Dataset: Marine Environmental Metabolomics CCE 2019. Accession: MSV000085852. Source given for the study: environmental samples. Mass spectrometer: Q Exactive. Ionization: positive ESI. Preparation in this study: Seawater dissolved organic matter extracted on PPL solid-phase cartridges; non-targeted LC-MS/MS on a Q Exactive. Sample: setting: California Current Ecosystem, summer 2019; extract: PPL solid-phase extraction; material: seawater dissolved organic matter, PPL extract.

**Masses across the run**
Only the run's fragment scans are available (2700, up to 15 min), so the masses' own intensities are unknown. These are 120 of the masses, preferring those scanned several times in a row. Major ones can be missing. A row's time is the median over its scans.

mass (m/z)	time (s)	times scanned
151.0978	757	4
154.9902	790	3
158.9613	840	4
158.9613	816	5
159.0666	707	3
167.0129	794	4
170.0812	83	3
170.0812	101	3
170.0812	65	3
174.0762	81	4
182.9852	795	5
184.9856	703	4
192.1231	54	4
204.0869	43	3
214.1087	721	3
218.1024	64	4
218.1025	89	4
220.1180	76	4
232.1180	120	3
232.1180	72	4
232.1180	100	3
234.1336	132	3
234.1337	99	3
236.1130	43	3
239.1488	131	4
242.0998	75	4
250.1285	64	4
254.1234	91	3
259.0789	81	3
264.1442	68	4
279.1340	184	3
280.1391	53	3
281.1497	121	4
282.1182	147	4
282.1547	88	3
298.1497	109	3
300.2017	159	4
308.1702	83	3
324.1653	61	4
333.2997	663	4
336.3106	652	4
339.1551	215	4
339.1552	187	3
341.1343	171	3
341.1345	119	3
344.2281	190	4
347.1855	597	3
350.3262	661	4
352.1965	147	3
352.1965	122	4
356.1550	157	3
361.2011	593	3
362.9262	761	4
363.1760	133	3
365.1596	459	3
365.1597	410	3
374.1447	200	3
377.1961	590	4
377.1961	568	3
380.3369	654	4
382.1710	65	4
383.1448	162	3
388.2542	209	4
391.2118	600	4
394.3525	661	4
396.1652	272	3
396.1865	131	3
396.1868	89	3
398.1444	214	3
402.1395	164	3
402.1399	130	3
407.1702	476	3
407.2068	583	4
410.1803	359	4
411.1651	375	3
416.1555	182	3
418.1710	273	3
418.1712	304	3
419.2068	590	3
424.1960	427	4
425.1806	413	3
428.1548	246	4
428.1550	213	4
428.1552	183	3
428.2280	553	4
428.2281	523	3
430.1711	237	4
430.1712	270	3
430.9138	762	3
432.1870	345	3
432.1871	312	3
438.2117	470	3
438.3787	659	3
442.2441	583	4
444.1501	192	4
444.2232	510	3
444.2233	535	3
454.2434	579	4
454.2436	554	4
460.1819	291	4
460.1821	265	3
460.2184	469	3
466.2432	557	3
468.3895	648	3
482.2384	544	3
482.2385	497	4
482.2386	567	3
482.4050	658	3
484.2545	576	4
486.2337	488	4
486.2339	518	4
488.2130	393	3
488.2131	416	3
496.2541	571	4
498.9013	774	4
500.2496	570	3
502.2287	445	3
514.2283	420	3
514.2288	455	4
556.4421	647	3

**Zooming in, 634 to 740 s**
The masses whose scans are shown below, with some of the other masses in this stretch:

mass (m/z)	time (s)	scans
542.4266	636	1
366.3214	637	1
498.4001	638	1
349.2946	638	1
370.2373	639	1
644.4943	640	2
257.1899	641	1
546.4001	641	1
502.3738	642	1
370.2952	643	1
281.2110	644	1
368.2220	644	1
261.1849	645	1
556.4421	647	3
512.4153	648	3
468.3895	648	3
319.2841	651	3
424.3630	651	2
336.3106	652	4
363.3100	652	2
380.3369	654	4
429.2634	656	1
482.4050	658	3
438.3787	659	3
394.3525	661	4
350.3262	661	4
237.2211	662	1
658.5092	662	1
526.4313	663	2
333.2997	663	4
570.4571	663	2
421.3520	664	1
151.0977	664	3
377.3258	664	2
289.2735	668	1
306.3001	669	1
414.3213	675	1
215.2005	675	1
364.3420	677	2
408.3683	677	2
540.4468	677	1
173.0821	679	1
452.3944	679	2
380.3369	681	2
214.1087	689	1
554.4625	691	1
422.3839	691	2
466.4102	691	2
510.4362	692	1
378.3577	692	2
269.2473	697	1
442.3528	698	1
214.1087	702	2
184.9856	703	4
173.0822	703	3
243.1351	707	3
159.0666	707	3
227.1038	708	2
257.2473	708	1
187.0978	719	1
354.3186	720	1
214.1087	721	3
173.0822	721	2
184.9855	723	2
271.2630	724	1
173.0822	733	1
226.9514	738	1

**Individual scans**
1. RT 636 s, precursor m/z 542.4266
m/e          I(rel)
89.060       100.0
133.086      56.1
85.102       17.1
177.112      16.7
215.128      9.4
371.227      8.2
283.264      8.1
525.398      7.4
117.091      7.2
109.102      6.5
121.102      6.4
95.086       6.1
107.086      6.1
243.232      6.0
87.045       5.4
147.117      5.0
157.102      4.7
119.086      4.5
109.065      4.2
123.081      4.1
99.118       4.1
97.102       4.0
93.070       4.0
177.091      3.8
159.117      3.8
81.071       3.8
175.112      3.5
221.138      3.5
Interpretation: C27H60NO9+; most likely C27H56O9 as [M+NH4]+. No structure assigned. Estimated probability 0.96.
Structure candidates for C27H56O9 [M+NH4]+, most likely first:
- CCCCCCCCCCCOCCOCCOCCOCCOCCOCCOCCOCCO (52%)
- not listed (48%)
Fragment ions:
- m/z 85.102 C6H13+
- m/z 87.045 C4H7O2+
- m/z 89.060 C4H9O2+
- m/z 95.086 C7H11+
- m/z 97.102 C7H13+
- m/z 99.118 C7H15+
- m/z 107.086 C8H11+
- m/z 109.065 C7H9O+
- m/z 109.102 C8H13+
- m/z 117.091 C6H13O2+
- m/z 119.086 C9H11+
- m/z 121.102 C9H13+
- m/z 123.081 C8H11O+
- m/z 133.086 C6H13O3+
- m/z 147.117 C11H15+
- m/z 157.102 C12H13+
- m/z 177.112 C8H17O4+
- m/z 215.128 C11H19O4+
- m/z 243.232 C15H31O2+
- m/z 283.264 C18H35O2+
- m/z 371.227 C16H35O9+

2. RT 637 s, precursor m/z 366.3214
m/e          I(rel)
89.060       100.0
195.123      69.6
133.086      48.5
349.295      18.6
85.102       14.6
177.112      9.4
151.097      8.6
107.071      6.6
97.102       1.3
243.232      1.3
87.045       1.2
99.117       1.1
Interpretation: C19H44NO5+; most likely C19H40O5 as [M+NH4]+. No structure assigned. Estimated probability 0.99.
Structure candidates for C19H40O5 [M+NH4]+, most likely first:
- 2-[2-[2-(2-undecoxyethoxy)ethoxy]ethoxy]ethanol, CCCCCCCCCCCOCCOCCOCCOCCO (49%)
- not listed (51%)
Fragment ions:
- m/z 85.102 C6H13+
- m/z 107.071 C4H11O3+
- m/z 151.097 C6H15O4+
- m/z 195.123 C8H19O5+
- m/z 349.295 C19H41O5+

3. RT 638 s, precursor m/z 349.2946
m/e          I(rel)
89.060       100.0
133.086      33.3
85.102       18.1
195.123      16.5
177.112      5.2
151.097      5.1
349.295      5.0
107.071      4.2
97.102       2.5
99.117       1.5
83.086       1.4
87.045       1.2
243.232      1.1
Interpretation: Comes out with scan 2, and together they fit one molecule, C19H40O5, as [M+NH4]+ there and [M+H]+ here. The ion is then C19H41O5+.
Fragment ions:
- m/z 85.102 C6H13+
- m/z 107.071 C4H11O3+
- m/z 151.097 C6H15O4+
- m/z 195.123 C8H19O5+
- m/z 349.295 C19H41O5+ precursor

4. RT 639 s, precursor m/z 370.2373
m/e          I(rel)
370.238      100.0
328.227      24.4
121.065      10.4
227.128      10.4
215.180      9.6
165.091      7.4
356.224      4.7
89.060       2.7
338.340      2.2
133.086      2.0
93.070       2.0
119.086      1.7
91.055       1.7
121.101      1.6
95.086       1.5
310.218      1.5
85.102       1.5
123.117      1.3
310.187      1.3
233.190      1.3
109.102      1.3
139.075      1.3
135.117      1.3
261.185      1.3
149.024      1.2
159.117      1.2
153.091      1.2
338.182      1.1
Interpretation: Tentative composition C23H32NO3+. Estimated probability 0.75.
Fragment ions:
- m/z 85.102 C6H13+
- m/z 91.055 C7H7+
- m/z 93.070 C7H9+
- m/z 95.086 C7H11+
- m/z 109.102 C8H13+
- m/z 119.086 C9H11+
- m/z 121.065 C8H9O+
- m/z 121.101 C9H13+
- m/z 123.117 C9H15+
- m/z 135.117 C10H15+
- m/z 139.075 C8H11O2+
- m/z 149.024 C8H5O3+
- m/z 153.091 C9H13O2+
- m/z 159.117 C12H15+
- m/z 165.091 C10H13O2+
- m/z 215.180 C16H23+
- m/z 233.190 C16H25O+
- m/z 261.185 C17H25O2+
- m/z 310.218 C21H28NO+
- m/z 328.227 C21H30NO2+
- m/z 356.224 C22H30NO3+
- m/z 370.238 C23H32NO3+ precursor

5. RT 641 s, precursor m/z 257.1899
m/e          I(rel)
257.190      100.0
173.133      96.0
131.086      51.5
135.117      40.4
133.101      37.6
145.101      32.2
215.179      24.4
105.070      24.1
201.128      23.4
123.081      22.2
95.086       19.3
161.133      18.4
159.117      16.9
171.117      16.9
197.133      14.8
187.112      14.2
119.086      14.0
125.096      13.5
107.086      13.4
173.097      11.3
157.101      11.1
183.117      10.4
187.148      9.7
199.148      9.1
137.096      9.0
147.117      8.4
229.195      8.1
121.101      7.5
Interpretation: Ion formula C18H25O+; adduct and structure open. Estimated probability 1.00.
Fragment ions:
- m/z 95.086 C7H11+
- m/z 105.070 C8H9+
- m/z 107.086 C8H11+
- m/z 119.086 C9H11+
- m/z 121.101 C9H13+
- m/z 123.081 C8H11O+
- m/z 125.096 C8H13O+
- m/z 131.086 C10H11+
- m/z 133.101 C10H13+
- m/z 135.117 C10H15+
- m/z 137.096 C9H13O+
- m/z 145.101 C11H13+
- m/z 147.117 C11H15+
- m/z 157.101 C12H13+
- m/z 159.117 C12H15+
- m/z 161.133 C12H17+
- m/z 171.117 C13H15+
- m/z 173.097 C12H13O+
- m/z 173.133 C13H17+
- m/z 183.117 C14H15+
- m/z 187.112 C13H15O+
- m/z 187.148 C14H19+
- m/z 197.133 C15H17+
- m/z 199.148 C15H19+
- m/z 201.128 C14H17O+
- m/z 215.179 C16H23+
- m/z 229.195 C17H25+
- m/z 257.190 C18H25O+ precursor

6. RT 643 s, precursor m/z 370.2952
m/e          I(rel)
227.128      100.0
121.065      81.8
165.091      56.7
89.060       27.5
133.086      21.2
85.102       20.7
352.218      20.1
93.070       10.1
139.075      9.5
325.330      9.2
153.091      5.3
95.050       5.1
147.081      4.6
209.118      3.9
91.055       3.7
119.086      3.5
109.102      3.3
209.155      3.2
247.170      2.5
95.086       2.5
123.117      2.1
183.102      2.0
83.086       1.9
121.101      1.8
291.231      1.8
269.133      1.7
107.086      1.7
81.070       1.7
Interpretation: C21H40NO4+; most likely C21H36O4 as [M+NH4]+. No structure assigned. Estimated probability 0.97. Likely class: Phenol ethers.
Structure candidates for C21H36O4 [M+NH4]+, most likely first:
- CCCCCCC(C)(C)c1ccc(OCCOCCOCCO)cc1 (29%)
- not listed (71%)
Fragment ions:
- m/z 85.102 C6H13+
- m/z 93.070 C7H9+
- m/z 95.050 C6H7O+
- m/z 121.065 C8H9O+
- m/z 139.075 C8H11O2+
- m/z 147.081 C10H11O+
- m/z 153.091 C9H13O2+
- m/z 165.091 C10H13O2+
- m/z 227.128 C12H19O4+

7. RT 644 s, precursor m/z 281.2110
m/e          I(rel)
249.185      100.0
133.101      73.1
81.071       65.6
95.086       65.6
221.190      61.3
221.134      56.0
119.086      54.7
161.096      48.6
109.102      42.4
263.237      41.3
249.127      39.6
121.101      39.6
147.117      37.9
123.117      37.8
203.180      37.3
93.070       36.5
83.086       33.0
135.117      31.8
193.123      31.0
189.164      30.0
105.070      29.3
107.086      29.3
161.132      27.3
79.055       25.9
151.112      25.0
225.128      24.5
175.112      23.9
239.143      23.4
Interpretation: Ion formula C17H29O3+; adduct and structure open. Estimated probability 1.00.
Fragment ions:
- m/z 79.055 C6H7+
- m/z 81.071 C6H9+
- m/z 83.086 C6H11+
- m/z 93.070 C7H9+
- m/z 95.086 C7H11+
- m/z 105.070 C8H9+
- m/z 107.086 C8H11+
- m/z 109.102 C8H13+
- m/z 119.086 C9H11+
- m/z 121.101 C9H13+
- m/z 123.117 C9H15+
- m/z 133.101 C10H13+
- m/z 135.117 C10H15+
- m/z 147.117 C11H15+
- m/z 151.112 C10H15O+
- m/z 161.132 C12H17+
- m/z 189.164 C14H21+
- m/z 193.123 C12H17O2+
- m/z 203.180 C15H23+
- m/z 221.190 C15H25O+
- m/z 249.185 C16H25O2+

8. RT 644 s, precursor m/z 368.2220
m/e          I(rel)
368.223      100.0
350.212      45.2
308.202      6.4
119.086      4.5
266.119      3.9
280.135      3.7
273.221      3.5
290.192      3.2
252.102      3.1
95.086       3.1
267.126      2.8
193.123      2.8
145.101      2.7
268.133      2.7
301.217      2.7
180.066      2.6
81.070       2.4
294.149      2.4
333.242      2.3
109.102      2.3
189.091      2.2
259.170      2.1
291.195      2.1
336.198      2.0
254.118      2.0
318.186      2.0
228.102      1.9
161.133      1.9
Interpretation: Ion formula C23H30NO3+; adduct and structure open. Estimated probability 1.00.
Fragment ions:
- m/z 81.070 C6H9+
- m/z 95.086 C7H11+
- m/z 109.102 C8H13+
- m/z 119.086 C9H11+
- m/z 145.101 C11H13+
- m/z 161.133 C12H17+
- m/z 180.066 C9H10NO3+
- m/z 189.091 C12H13O2+
- m/z 193.123 C12H17O2+
- m/z 228.102 C14H14NO2+
- m/z 252.102 C16H14NO2+
- m/z 254.118 C16H16NO2+
- m/z 259.170 C17H23O2+
- m/z 266.119 C17H16NO2+
- m/z 268.133 C17H18NO2+
- m/z 280.135 C18H18NO2+
- m/z 290.192 C21H24N+
- m/z 294.149 C19H20NO2+
- m/z 301.217 C20H29O2+
- m/z 308.202 C21H26NO+
- m/z 318.186 C22H24NO+
- m/z 336.198 C22H26NO2+
- m/z 350.212 C23H28NO2+
- m/z 368.223 C23H30NO3+ precursor

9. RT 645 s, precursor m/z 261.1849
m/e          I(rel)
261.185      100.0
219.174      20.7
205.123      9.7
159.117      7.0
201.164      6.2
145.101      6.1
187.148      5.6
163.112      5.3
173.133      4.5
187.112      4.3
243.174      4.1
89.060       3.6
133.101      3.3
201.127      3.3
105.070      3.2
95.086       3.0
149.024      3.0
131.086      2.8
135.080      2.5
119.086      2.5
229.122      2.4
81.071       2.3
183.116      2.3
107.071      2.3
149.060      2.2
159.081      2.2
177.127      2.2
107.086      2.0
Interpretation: Ion formula C17H25O2+; adduct and structure open. Estimated probability 1.00.
Fragment ions:
- m/z 81.071 C6H9+
- m/z 95.086 C7H11+
- m/z 105.070 C8H9+
- m/z 107.086 C8H11+
- m/z 119.086 C9H11+
- m/z 131.086 C10H11+
- m/z 133.101 C10H13+
- m/z 135.080 C9H11O+
- m/z 145.101 C11H13+
- m/z 149.060 C9H9O2+
- m/z 159.081 C11H11O+
- m/z 159.117 C12H15+
- m/z 163.112 C11H15O+
- m/z 173.133 C13H17+
- m/z 183.116 C14H15+
- m/z 187.112 C13H15O+
- m/z 187.148 C14H19+
- m/z 201.164 C15H21+
- m/z 205.123 C13H17O2+
- m/z 219.174 C15H23O+
- m/z 243.174 C17H23O+
- m/z 261.185 C17H25O2+ precursor

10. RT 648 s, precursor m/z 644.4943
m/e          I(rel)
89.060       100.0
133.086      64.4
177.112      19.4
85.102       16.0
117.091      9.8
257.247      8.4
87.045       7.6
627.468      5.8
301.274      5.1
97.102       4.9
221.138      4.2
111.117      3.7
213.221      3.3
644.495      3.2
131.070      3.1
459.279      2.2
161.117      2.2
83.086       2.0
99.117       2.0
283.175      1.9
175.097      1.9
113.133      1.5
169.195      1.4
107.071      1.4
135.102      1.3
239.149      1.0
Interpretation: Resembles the [M+NH4]+ spectrum of Polidocanol (CCCCCCCCCCCCOCCOCCOCCOCCOCCOCCOCCOCCOCCO, m/z 600.4681); the precursor differs by +C2H4O. That gives C32H66O11 ([M+NH4]+). The link is tentative.
Fragment ions:
- m/z 83.086 C6H11+
- m/z 85.102 C6H13+
- m/z 87.045 C4H7O2+
- m/z 89.060 C4H9O2+
- m/z 97.102 C7H13+
- m/z 99.117 C7H15+
- m/z 107.071 C4H11O3+
- m/z 111.117 C8H15+
- m/z 113.133 C8H17+
- m/z 117.091 C6H13O2+
- m/z 131.070 C6H11O3+
- m/z 133.086 C6H13O3+
- m/z 135.102 C6H15O3+
- m/z 161.117 C8H17O3+
- m/z 169.195 C12H25+
- m/z 175.097 C8H15O4+
- m/z 177.112 C8H17O4+
- m/z 213.221 C14H29O+
- m/z 221.138 C10H21O5+
- m/z 239.149 C10H23O6+
- m/z 257.247 C16H33O2+
- m/z 283.175 C12H27O7+
- m/z 301.274 C18H37O3+
- m/z 627.468 C32H67O11+
- m/z 644.495 C32H70NO11+ precursor

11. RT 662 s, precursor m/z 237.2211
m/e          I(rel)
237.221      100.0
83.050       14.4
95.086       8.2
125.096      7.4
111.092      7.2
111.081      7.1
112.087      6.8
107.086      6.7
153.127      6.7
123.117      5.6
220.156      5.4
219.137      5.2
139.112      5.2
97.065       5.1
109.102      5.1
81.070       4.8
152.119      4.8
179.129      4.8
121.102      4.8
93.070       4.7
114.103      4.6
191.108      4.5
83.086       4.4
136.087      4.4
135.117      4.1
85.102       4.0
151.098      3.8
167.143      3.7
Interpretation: Ion formula C16H29O+; adduct and structure open. Estimated probability 0.99.
Fragment ions:
- m/z 81.070 C6H9+
- m/z 83.050 C5H7O+
- m/z 83.086 C6H11+
- m/z 85.102 C6H13+
- m/z 93.070 C7H9+
- m/z 95.086 C7H11+
- m/z 97.065 C6H9O+
- m/z 107.086 C8H11+
- m/z 109.102 C8H13+
- m/z 111.081 C7H11O+
- m/z 121.102 C9H13+
- m/z 123.117 C9H15+
- m/z 125.096 C8H13O+
- m/z 135.117 C10H15+
- m/z 139.112 C9H15O+
- m/z 153.127 C10H17O+
- m/z 167.143 C11H19O+
- m/z 237.221 C16H29O+ precursor

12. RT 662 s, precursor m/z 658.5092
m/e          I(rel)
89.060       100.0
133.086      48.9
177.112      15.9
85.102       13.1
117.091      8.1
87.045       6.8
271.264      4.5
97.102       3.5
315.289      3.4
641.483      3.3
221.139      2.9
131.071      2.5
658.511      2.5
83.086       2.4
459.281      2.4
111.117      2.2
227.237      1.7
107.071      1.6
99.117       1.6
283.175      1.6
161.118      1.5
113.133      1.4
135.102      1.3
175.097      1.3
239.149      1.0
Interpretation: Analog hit: Polidocanol | CCCCCCCCCCCCOCCOCCOCCOCCOCCOCCOCCOCCOCCO | [M+NH4]+ | delta +58.0419 | +C3H6O. Formula C33H68O11, [M+NH4]+. Treat the relationship as a lead only.
Fragment ions:
- m/z 83.086 C6H11+
- m/z 85.102 C6H13+
- m/z 87.045 C4H7O2+
- m/z 89.060 C4H9O2+
- m/z 97.102 C7H13+
- m/z 99.117 C7H15+
- m/z 107.071 C4H11O3+
- m/z 111.117 C8H15+
- m/z 113.133 C8H17+
- m/z 117.091 C6H13O2+
- m/z 131.071 C6H11O3+
- m/z 133.086 C6H13O3+
- m/z 135.102 C6H15O3+
- m/z 161.118 C8H17O3+
- m/z 175.097 C8H15O4+
- m/z 177.112 C8H17O4+
- m/z 221.139 C10H21O5+
- m/z 227.237 C15H31O+
- m/z 239.149 C10H23O6+
- m/z 271.264 C17H35O2+
- m/z 283.175 C12H27O7+
- m/z 658.511 C33H72NO11+ precursor

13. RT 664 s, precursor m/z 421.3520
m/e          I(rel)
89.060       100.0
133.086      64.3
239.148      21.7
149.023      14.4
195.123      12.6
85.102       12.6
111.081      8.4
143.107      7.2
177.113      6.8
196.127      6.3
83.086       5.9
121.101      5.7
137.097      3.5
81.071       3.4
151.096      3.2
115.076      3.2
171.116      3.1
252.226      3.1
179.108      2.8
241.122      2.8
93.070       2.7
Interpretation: C23H49O6+; most likely C23H48O6 as [M+H]+. No structure assigned. Estimated probability 0.96. Likely class: Organooxygen compounds.
Structure candidates for C23H48O6 [M+H]+, most likely first:
- 2-[2-[2-[2-(2-tridecoxyethoxy)ethoxy]ethoxy]ethoxy]ethanol, CCCCCCCCCCCCCOCCOCCOCCOCCOCCO (16%)
- CCCCCCCCCCCC(C)OCCOCCOCCOCCOCCO (in silico) (8%)
- not listed (76%)
Fragment ions:
- m/z 83.086 C6H11+
- m/z 85.102 C6H13+
- m/z 111.081 C7H11O+
- m/z 121.101 C9H13+
- m/z 143.107 C8H15O2+
- m/z 195.123 C8H19O5+

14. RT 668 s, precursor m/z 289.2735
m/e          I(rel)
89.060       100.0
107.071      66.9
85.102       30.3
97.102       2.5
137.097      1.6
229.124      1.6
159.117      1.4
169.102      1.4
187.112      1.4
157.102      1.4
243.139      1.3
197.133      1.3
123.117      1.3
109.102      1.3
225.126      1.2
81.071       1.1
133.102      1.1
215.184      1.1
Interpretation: Ion formula C17H37O3+; adduct and structure open. Estimated probability 1.00.
Fragment ions:
- m/z 85.102 C6H13+
- m/z 107.071 C4H11O3+

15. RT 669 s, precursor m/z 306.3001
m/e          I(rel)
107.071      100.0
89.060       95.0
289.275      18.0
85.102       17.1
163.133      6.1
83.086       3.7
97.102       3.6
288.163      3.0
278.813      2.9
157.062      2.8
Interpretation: C17H40NO3+; most likely C17H36O3 as [M+NH4]+. No structure assigned. Estimated probability 0.92.
Structure candidates for C17H36O3 [M+NH4]+, most likely first:
- 2-(2-tridecoxyethoxy)ethanol, CCCCCCCCCCCCCOCCOCCO (16%)
- 2-[2-(11-methyldodecoxy)ethoxy]ethanol, CC(C)CCCCCCCCCCOCCOCCO (8%)
- CCC(C)CCCCCCCCCOCCOCCO (in silico) (3%)
- not listed (73%)
Fragment ions:
- m/z 85.102 C6H13+
- m/z 107.071 C4H11O3+
- m/z 163.133 C8H19O3+
- m/z 289.275 C17H37O3+

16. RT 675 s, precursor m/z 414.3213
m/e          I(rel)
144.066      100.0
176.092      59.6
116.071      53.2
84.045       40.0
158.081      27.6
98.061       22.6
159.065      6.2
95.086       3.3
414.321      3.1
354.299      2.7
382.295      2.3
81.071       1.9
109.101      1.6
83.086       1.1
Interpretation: C23H44NO5+; most likely C23H43NO5 as [M+H]+. No structure assigned. Estimated probability 0.99. Likely class: Carboxylic acids and derivatives.
Fragment ions:
- m/z 84.045 C4H6NO+
- m/z 98.061 C5H8NO+
- m/z 116.071 C5H10NO2+
- m/z 144.066 C6H10NO3+
- m/z 158.081 C7H12NO3+
- m/z 159.065 C7H11O4+
- m/z 176.092 C7H14NO4+
- m/z 414.321 C23H44NO5+ precursor

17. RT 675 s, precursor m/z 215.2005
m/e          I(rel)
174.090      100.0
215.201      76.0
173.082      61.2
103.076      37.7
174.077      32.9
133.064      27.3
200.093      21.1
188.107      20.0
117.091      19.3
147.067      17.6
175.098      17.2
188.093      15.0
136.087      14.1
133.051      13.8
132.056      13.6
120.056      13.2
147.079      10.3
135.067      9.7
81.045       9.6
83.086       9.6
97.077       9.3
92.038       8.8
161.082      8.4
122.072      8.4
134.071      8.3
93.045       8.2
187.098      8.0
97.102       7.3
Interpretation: Tentative composition C13H27O2+. Much of the strong signal is not assigned to this ion.

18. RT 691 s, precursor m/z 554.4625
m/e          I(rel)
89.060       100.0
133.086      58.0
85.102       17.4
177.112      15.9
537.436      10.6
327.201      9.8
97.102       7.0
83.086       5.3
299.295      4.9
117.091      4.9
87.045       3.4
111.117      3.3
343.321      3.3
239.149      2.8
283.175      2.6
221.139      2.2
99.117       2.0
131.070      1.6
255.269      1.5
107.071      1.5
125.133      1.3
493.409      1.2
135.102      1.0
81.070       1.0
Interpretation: Level 3: related to the [M+NH4]+ ion of Polidocanol, CCCCCCCCCCCCOCCOCCOCCOCCOCCOCCOCCOCCOCCO, with -CH2O2 (-46.0055 Da). Ion C29H64NO8+, neutral C29H60O8. The formula is firmer than the structure.
Fragment ions:
- m/z 83.086 C6H11+
- m/z 85.102 C6H13+
- m/z 87.045 C4H7O2+
- m/z 97.102 C7H13+
- m/z 99.117 C7H15+
- m/z 107.071 C4H11O3+
- m/z 111.117 C8H15+
- m/z 117.091 C6H13O2+
- m/z 125.133 C9H17+
- m/z 131.070 C6H11O3+
- m/z 135.102 C6H15O3+
- m/z 239.149 C10H23O6+
- m/z 255.269 C17H35O+
- m/z 327.201 C14H31O8+
- m/z 537.436 C29H61O8+

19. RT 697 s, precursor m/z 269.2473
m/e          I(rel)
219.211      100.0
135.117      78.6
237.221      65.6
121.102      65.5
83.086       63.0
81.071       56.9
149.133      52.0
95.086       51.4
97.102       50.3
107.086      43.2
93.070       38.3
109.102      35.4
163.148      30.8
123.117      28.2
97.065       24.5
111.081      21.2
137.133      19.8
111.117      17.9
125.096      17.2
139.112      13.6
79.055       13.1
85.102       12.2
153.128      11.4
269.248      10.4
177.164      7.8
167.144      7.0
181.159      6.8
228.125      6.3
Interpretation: Ion formula C17H33O2+; adduct and structure open. Estimated probability 1.00. Likely class: Fatty Acyls.
Structure candidates for C17H34O3 [M+H-H2O]+, most likely first:
- methyl 7-hydroxyhexadecanoate, CCCCCCCCCC(O)CCCCCC(=O)OC (7%)
- methyl 10-hydroxyhexadecanoate, CCCCCCC(O)CCCCCCCCC(=O)OC (7%)
- methyl 8-hydroxyhexadecanoate, CCCCCCCCC(O)CCCCCCC(=O)OC (6%)
- methyl 6-hydroxyhexadecanoate, CCCCCCCCCCC(O)CCCCC(=O)OC (5%)
- methyl 9-hydroxyhexadecanoate, CCCCCCCC(O)CCCCCCCC(=O)OC (3%)
- not listed (72%)
Fragment ions:
- m/z 79.055 C6H7+
- m/z 81.071 C6H9+
- m/z 83.086 C6H11+
- m/z 85.102 C6H13+
- m/z 93.070 C7H9+
- m/z 95.086 C7H11+
- m/z 97.065 C6H9O+
- m/z 97.102 C7H13+
- m/z 107.086 C8H11+
- m/z 109.102 C8H13+
- m/z 111.081 C7H11O+
- m/z 111.117 C8H15+
- m/z 121.102 C9H13+
- m/z 123.117 C9H15+
- m/z 125.096 C8H13O+
- m/z 135.117 C10H15+
- m/z 137.133 C10H17+
- m/z 139.112 C9H15O+
- m/z 153.128 C10H17O+
- m/z 167.144 C11H19O+
- m/z 181.159 C12H21O+
- m/z 219.211 C16H27+
- m/z 237.221 C16H29O+
- m/z 269.248 C17H33O2+ precursor

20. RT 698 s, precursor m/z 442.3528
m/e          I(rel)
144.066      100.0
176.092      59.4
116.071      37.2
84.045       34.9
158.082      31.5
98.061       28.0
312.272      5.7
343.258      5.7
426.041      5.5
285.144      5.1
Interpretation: C25H48NO5+; most likely C25H47NO5 as [M+H]+. No structure assigned. Estimated probability 0.99. Likely class: Carboxylic acids and derivatives.
Structure candidates for C25H47NO5 [M+H]+, most likely first:
- dimethyl (2S)-2-(octadecanoylamino)pentanedioate, CCCCCCCCCCCCCCCCCC(=O)NC(CCC(=O)OC)C(=O)OC (46%)
- not listed (54%)
Fragment ions:
- m/z 84.045 C4H6NO+
- m/z 98.061 C5H8NO+
- m/z 116.071 C5H10NO2+
- m/z 144.066 C6H10NO3+
- m/z 158.082 C7H12NO3+
- m/z 176.092 C7H14NO4+

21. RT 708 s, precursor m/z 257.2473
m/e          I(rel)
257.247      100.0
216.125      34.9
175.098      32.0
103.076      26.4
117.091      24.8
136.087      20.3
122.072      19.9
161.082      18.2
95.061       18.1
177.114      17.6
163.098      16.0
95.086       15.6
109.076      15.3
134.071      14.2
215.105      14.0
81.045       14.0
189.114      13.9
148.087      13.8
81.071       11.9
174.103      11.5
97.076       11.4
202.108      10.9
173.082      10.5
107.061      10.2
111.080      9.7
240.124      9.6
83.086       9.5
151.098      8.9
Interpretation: Tentative composition C16H33O2+.

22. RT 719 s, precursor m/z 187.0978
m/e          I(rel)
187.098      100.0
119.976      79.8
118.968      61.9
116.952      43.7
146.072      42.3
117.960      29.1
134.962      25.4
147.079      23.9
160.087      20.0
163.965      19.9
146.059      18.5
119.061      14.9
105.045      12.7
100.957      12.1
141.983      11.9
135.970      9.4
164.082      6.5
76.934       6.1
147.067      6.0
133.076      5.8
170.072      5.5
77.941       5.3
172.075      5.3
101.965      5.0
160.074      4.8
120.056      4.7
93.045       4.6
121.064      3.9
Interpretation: Tentative composition C10H11N4+. Much of the strong signal is not assigned to this ion.

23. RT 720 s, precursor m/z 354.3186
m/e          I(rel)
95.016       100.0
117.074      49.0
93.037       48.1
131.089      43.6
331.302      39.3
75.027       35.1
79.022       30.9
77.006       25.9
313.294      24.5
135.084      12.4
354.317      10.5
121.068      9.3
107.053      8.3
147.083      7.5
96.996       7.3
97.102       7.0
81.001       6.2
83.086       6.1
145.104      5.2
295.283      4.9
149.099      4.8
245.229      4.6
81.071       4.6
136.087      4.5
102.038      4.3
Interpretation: Fragments with one fitting formula: 97.102 C7H13+, 83.086 C6H11+.

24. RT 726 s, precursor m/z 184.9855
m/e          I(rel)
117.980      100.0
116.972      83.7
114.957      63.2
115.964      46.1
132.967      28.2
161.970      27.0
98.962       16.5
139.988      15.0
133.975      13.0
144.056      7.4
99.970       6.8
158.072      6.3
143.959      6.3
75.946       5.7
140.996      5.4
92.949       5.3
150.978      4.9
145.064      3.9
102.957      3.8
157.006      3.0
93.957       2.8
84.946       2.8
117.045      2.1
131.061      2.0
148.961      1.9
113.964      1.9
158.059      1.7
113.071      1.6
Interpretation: Likely inorganic or metal-containing ion. Estimated probability 0.80.

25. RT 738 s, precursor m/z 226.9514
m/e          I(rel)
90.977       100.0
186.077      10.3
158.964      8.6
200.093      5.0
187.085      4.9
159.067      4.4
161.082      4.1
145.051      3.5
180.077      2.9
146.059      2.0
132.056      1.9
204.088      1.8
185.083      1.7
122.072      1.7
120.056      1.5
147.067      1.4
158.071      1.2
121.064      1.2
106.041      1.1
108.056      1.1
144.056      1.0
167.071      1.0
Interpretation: Likely salt cluster ion. Estimated probability 0.97.

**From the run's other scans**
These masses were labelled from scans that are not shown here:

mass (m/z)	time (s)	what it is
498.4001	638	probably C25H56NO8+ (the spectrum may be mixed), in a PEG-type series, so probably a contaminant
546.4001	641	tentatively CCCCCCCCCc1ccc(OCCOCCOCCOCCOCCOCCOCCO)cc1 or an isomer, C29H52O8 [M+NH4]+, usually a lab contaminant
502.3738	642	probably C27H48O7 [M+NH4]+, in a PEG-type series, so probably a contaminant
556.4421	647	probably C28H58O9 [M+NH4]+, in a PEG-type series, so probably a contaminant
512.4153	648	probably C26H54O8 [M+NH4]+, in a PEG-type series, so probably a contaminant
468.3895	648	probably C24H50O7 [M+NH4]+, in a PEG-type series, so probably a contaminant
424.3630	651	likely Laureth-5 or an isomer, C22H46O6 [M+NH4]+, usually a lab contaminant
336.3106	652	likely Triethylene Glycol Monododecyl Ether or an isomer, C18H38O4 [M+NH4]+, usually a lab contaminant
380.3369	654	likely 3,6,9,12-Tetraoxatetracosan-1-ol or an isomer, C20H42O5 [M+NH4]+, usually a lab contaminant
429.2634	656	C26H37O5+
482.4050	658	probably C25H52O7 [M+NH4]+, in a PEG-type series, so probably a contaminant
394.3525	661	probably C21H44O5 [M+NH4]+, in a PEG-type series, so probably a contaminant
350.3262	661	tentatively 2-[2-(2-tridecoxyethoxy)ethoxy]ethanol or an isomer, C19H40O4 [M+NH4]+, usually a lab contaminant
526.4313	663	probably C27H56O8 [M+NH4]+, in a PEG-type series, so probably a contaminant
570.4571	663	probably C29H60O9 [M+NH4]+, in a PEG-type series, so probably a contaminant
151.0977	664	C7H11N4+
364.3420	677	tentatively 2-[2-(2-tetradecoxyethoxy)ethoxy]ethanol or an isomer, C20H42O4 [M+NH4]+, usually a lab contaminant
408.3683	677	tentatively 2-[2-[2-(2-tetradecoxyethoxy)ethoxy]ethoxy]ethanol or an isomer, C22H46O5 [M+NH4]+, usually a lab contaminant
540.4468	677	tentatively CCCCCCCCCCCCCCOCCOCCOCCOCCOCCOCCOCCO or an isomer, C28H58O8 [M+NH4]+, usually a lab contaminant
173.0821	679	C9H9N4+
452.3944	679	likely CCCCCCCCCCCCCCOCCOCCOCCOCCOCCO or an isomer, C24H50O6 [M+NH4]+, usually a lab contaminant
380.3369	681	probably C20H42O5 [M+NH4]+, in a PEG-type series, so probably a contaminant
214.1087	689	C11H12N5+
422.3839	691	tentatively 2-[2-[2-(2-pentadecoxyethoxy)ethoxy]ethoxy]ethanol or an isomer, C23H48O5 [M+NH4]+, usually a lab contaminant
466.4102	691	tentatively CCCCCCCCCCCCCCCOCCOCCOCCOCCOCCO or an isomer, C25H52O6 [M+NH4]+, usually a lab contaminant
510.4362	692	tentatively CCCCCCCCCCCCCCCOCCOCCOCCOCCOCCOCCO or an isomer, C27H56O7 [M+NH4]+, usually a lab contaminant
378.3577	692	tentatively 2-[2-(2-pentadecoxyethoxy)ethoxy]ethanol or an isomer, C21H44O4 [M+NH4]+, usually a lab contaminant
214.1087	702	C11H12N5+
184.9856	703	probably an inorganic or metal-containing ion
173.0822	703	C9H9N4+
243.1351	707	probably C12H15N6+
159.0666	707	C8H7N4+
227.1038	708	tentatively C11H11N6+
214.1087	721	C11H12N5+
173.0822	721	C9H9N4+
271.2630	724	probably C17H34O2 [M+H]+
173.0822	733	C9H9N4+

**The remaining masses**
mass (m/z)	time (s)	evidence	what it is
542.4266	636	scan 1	probably C27H56O9 [M+NH4]+, in a PEG-type series, so probably a contaminant
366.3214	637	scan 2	probably C19H40O5 [M+NH4]+, in a PEG-type series, so probably a contaminant
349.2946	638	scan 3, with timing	probably [M+H]+ of the molecule that gives 366.3214 (C19H40O5), in a PEG-type series, so probably a contaminant
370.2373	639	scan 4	tentatively C23H32NO3+
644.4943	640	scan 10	probably C32H66O11 [M+NH4]+, in a PEG-type series, so probably a contaminant
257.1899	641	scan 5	C18H25O+
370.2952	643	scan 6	probably C21H36O4 [M+NH4]+, in a PEG-type series, so probably a contaminant
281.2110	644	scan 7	C17H29O3+
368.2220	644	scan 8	C23H30NO3+
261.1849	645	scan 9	C17H25O2+
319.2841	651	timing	probably [M+H]+ of the molecule that gives 336.3106 (likely Triethylene Glycol Monododecyl Ether or an isomer), usually a lab contaminant
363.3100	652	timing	probably [M+H]+ of the molecule that gives 380.3369 (likely 3,6,9,12-Tetraoxatetracosan-1-ol or an isomer), usually a lab contaminant
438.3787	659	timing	probably [M+NH4]+ of the molecule that gives 421.3520 (C23H48O6)
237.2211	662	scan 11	C16H29O+
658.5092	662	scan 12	probably C33H68O11 [M+NH4]+
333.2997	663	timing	probably [M+H]+ of the molecule that gives 350.3262 (tentatively 2-[2-(2-tridecoxyethoxy)ethoxy]ethanol or an isomer), usually a lab contaminant
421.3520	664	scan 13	probably C23H48O6 [M+H]+
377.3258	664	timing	probably [M+H]+ of the molecule that gives 394.3525 (C21H44O5), in a PEG-type series, so probably a contaminant
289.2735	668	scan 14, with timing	probably [M+H]+ of the molecule that gives 306.3001 (C17H36O3), in a PEG-type series, so probably a contaminant
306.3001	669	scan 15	probably C17H36O3 [M+NH4]+, in a PEG-type series, so probably a contaminant
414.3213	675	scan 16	probably C23H43NO5 [M+H]+
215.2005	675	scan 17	tentatively C13H27O2+ (the spectrum may be mixed)
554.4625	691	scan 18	probably C29H60O8 [M+NH4]+, in a PEG-type series, so probably a contaminant
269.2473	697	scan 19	C17H33O2+
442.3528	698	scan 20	probably C25H47NO5 [M+H]+
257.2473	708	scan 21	tentatively C16H33O2+
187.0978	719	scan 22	tentatively C10H11N4+ (the spectrum may be mixed)
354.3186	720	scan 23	unknown
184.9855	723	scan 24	probably an inorganic or metal-containing ion
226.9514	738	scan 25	probably a salt cluster ion

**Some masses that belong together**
- At 637 s, 2 masses probably come from one molecule, C19H40O5, in a PEG-type series, so probably a contaminant: 366.3214 [M+NH4]+ and 349.2946 [M+H]+.
- At 652 s, 2 masses probably come from one molecule, likely Triethylene Glycol Monododecyl Ether or an isomer (C18H38O4), usually a lab contaminant: 336.3106 [M+NH4]+ and 319.2841 [M+H]+.
- At 654 s, 2 masses probably come from one molecule, likely 3,6,9,12-Tetraoxatetracosan-1-ol or an isomer (C20H42O5), usually a lab contaminant: 380.3369 [M+NH4]+ and 363.3100 [M+H]+.
- At 661 s, 2 masses probably come from one molecule, C21H44O5, in a PEG-type series, so probably a contaminant: 394.3525 [M+NH4]+ and 377.3258 [M+H]+.
- At 661 s, 2 masses probably come from one molecule, tentatively 2-[2-(2-tridecoxyethoxy)ethoxy]ethanol or an isomer (C19H40O4), usually a lab contaminant: 350.3262 [M+NH4]+ and 333.2997 [M+H]+.
- At 664 s, 2 masses probably come from one molecule, C23H48O6: 421.3520 [M+H]+ and 438.3787 [M+NH4]+.
- At 669 s, 2 masses probably come from one molecule, C17H36O3, in a PEG-type series, so probably a contaminant: 306.3001 [M+NH4]+ and 289.2735 [M+H]+.